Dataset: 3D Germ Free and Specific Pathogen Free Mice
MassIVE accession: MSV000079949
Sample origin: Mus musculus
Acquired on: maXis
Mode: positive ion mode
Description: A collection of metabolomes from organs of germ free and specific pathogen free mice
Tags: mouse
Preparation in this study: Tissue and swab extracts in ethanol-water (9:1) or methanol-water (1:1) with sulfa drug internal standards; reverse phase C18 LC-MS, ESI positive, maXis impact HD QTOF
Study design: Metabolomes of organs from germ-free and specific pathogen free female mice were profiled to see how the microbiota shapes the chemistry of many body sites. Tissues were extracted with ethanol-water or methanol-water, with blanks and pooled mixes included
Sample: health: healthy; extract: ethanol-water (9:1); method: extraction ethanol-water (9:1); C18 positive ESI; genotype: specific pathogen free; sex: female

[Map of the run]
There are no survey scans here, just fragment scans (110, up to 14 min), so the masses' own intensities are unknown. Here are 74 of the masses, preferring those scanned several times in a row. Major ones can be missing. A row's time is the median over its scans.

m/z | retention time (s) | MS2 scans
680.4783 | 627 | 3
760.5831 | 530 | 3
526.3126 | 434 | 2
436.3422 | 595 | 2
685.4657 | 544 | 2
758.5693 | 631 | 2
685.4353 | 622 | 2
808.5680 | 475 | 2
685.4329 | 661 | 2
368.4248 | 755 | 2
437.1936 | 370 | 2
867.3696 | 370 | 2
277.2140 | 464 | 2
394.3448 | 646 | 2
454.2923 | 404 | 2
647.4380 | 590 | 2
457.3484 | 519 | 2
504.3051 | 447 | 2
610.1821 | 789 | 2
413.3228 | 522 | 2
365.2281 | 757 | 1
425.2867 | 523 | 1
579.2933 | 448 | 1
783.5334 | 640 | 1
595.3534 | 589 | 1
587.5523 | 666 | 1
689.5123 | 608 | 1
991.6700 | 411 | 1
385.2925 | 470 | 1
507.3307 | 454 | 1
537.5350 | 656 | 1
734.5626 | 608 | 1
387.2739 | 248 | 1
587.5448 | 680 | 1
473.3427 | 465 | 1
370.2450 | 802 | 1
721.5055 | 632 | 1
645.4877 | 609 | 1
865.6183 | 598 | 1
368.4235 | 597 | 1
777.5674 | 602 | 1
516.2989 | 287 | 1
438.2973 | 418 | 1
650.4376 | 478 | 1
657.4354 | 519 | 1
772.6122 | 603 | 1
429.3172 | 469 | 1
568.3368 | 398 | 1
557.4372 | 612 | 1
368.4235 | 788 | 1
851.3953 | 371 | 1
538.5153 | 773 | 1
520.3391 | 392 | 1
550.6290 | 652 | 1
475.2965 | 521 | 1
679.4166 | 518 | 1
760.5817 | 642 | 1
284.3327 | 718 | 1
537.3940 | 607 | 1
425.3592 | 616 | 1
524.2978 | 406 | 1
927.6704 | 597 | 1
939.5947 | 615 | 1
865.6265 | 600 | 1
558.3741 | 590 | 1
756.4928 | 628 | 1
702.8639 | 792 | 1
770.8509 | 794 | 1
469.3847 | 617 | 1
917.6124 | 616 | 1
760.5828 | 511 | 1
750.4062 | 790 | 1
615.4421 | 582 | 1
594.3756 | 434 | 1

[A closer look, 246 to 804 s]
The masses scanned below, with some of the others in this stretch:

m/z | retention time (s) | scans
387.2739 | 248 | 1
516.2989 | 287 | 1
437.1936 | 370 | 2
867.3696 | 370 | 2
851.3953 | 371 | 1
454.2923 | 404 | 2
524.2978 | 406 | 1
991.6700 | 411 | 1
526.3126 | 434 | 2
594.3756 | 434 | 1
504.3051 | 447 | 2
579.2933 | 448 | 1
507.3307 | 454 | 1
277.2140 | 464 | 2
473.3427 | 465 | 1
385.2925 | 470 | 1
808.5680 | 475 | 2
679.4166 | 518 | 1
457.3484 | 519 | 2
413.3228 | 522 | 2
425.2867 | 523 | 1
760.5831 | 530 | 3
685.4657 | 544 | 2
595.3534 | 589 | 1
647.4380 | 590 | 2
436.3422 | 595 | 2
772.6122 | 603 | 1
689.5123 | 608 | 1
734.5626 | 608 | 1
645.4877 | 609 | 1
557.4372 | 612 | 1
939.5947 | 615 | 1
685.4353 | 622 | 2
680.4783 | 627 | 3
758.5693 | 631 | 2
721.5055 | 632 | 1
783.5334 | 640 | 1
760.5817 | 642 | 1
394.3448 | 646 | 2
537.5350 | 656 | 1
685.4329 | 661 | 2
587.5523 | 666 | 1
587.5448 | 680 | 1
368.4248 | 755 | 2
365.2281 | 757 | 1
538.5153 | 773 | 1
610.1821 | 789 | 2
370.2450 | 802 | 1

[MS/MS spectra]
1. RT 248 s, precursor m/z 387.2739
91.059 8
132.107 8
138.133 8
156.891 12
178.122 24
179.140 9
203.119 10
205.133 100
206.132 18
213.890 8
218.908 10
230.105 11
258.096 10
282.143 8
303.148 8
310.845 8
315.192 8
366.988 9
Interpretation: Tentative composition C20H36N4NaO2+. This scan alone may not settle the call. Estimated probability 0.73.
Peak assignments:
178.122 C11H16NO+
179.140 C10H20NaO+
203.119 C12H15N2O+
205.133 C12H17N2O+

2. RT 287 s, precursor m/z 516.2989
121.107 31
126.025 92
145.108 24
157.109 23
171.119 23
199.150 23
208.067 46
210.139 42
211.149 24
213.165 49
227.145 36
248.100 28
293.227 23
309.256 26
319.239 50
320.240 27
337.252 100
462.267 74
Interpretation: Ion formula C26H46NO7S+; adduct and structure open.

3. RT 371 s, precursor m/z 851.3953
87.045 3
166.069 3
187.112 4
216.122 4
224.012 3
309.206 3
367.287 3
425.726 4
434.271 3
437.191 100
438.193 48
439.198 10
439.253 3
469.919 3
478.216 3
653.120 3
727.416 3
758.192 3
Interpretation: Tentative composition C48H60NaO12+. This scan alone may not settle the call. Estimated probability 0.71.

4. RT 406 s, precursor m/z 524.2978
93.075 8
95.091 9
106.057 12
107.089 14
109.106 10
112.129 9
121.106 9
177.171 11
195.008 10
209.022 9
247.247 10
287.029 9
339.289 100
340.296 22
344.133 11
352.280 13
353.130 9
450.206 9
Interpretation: Tentative composition C24H47NO9P+. Estimated probability 0.89. Class: Glycerophospholipids.
Peak assignments:
339.289 C21H39O3+

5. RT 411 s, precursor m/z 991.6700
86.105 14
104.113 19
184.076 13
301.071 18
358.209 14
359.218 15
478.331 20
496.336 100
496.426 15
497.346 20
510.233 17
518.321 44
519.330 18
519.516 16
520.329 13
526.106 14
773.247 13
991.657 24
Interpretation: Ion formula C48H101N2O14P2+; adduct and structure open. This scan alone may not settle the call. Estimated probability 0.95.
Peak assignments:
184.076 C12H10NO+

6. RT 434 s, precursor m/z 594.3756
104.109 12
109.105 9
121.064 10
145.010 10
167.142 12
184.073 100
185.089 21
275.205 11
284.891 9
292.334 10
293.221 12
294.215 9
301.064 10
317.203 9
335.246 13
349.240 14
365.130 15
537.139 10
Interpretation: A weak lead: PC 21:1;O, C29H56NO9P, [M+H]+. Estimated probability 0.52.
Peak assignments:
121.064 C8H9O+
184.073 C5H15NO4P+
335.246 C20H33NO3+•

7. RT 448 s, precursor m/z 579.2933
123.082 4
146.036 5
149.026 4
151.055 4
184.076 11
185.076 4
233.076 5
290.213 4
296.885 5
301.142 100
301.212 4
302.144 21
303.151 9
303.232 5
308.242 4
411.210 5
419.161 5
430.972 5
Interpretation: Tentative composition C32H44NaO8+. This scan alone may not settle the call. Estimated probability 0.83.
Peak assignments:
301.142 C16H22NaO4+
303.232 C20H31O2+

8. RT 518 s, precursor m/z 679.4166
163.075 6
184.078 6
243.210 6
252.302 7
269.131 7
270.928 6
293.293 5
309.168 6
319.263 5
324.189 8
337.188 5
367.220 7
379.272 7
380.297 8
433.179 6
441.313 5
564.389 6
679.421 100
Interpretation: Tentative composition C39H60NaO8+. Another ion of the same compound would help confirm this.

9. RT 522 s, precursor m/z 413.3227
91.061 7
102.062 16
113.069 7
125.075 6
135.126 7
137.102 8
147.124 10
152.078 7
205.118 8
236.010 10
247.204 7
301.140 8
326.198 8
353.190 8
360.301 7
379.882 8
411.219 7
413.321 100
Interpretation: By mass alone: 147.124 C5H15N4O+.

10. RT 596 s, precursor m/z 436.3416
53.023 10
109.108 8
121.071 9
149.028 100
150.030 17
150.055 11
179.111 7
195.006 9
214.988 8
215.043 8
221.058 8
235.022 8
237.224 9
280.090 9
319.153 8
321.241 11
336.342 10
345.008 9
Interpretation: Tentative composition C26H46NO4+. Some main peaks are unassigned, so the spectrum may be mixed.

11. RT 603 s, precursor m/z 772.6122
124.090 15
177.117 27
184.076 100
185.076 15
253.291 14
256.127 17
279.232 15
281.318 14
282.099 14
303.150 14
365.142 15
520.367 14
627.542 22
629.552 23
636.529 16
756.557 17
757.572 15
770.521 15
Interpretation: No confident match or formula.

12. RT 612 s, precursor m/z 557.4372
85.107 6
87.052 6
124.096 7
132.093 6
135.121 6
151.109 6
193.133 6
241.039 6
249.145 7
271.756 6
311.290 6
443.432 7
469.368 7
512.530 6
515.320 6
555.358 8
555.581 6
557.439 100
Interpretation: Tentative composition C30H62NaO7+. Another ion of the same compound would help confirm this.

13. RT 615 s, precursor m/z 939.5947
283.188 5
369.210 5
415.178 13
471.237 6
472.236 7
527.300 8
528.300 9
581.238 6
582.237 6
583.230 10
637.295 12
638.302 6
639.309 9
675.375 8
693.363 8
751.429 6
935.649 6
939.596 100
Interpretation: Tentative composition C56H84NaO10+. The call may need more than this one scan. Estimated probability 0.61.
Peak assignments:
283.188 C14H28NaO4+
369.210 C16H33O9+
583.230 C33H36NaO8+
637.295 C34H46NaO10+
939.596 C56H84NaO10+ (precursor)
Structure candidates for C56H84O10 [M+Na]+, most likely first:
CC(C)(C)c1cc(CCC(=O)OCC(CO)(COC(=O)CCc2cc(C(C)(C)C)c(O)c(C(C)(C)C)c2)COC(=O)CCc2cc(C(C)(C)C)c(O)c(C(C)(C)C)c2)cc(C(C)(C)C)c1O (0.23)
COCC(COC(=O)CCc1cc(C(C)C)c(O)c(C(C)(C)C)c1)(COC(=O)CCc1cc(C(C)(C)C)c(O)c(C(C)(C)C)c1)COC(=O)CCc1cc(C(C)(C)C)c(O)c(C(C)(C)C)c1 (0.04)
something else (0.73)

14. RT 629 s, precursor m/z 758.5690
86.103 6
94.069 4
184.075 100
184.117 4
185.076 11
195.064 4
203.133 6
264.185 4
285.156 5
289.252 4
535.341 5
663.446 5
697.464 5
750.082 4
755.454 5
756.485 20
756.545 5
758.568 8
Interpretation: Likely formula C42H80NO8P ([M+H]+, ion C42H81NO8P+). Estimated probability 0.96. Class: Glycerophospholipids.
Peak assignments:
184.075 C12H10NO+
289.252 C20H33O+
535.341 C27H52O8P+
758.568 C42H81NO8P+ (precursor)

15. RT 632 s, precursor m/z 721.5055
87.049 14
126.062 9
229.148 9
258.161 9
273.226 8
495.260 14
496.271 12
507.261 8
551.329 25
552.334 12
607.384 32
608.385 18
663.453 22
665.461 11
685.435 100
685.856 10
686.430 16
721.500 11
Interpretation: Tentative composition C44H70N2O4P+. Another ion of the same compound would help confirm this. Some main peaks are unassigned, so the spectrum may be mixed.

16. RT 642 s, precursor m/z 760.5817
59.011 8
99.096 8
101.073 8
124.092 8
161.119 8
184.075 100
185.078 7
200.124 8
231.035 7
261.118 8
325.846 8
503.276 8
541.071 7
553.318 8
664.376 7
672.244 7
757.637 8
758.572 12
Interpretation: Probably PC 34:1, C42H82NO8P, as [M+H]+. Estimated probability 0.75.
Peak assignments:
184.075 C12H10NO+

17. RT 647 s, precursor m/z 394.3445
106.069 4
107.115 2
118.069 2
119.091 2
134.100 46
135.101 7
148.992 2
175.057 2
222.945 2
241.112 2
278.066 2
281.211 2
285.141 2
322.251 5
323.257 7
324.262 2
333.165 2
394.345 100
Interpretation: Tentative composition C28H44N+. This scan alone may not settle the call.

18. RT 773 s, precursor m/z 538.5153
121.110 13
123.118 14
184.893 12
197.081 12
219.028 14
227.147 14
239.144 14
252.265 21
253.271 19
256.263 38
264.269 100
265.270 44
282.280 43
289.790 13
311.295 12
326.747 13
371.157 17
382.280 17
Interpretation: Ion formula C34H68NO3+; adduct and structure open. This scan alone may not settle the call. Some main peaks are unassigned, so the spectrum may be mixed.

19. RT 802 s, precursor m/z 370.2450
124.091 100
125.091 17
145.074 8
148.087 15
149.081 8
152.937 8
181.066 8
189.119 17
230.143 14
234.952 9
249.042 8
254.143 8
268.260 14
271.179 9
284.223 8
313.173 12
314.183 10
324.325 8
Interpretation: Mass differences fit C4H8 to 314.183. By mass alone: 148.087 C8H10N3+.

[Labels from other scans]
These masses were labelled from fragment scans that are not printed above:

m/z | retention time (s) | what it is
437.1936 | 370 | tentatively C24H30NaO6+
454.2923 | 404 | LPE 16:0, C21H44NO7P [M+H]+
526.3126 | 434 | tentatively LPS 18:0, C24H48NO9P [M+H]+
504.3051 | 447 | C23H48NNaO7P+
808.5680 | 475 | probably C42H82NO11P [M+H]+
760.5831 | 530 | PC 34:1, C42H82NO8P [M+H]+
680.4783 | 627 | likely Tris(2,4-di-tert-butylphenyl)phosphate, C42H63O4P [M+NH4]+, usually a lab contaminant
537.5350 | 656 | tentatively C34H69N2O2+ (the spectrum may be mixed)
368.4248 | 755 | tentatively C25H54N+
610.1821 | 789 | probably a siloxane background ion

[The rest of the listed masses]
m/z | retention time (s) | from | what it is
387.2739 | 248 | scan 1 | tentatively C20H36N4NaO2+
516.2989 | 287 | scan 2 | probably C26H46NO7S+
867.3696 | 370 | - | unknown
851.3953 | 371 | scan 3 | tentatively C48H60NaO12+
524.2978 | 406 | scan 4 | tentatively C24H47NO9P+
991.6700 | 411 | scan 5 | probably C48H101N2O14P2+
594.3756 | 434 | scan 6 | tentatively PC 21:1;O, C29H56NO9P [M+H]+
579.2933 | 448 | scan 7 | tentatively C32H44NaO8+
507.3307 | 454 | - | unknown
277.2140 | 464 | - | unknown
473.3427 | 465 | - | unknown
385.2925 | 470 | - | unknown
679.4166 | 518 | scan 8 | tentatively C39H60NaO8+
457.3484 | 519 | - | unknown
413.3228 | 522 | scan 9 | unknown
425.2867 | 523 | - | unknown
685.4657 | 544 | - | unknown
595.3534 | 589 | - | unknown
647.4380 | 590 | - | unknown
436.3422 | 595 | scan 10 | tentatively C26H46NO4+ (the spectrum may be mixed)
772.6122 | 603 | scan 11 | unknown
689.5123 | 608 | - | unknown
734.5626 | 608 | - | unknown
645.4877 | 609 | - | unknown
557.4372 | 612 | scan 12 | tentatively C30H62NaO7+
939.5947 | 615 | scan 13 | tentatively C56H84NaO10+
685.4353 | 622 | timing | probably [M+Na]+ of the molecule that gives 680.4783 (likely Tris(2,4-di-tert-butylphenyl)phosphate), usually a lab contaminant
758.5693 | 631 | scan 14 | probably C42H80NO8P [M+H]+
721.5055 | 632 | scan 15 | tentatively C44H70N2O4P+ (the spectrum may be mixed)
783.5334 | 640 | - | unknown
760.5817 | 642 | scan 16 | likely PC 34:1, C42H82NO8P [M+H]+
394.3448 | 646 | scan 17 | tentatively C28H44N+
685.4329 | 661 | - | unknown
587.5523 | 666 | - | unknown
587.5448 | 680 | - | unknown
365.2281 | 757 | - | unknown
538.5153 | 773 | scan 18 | probably C34H68NO3+ (the spectrum may be mixed)
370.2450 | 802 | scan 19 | unknown

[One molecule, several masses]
- At 627 s, 2 masses probably come from one molecule, likely Tris(2,4-di-tert-butylphenyl)phosphate (C42H63O4P), usually a lab contaminant: 680.4783 [M+NH4]+ and 685.4353 [M+Na]+.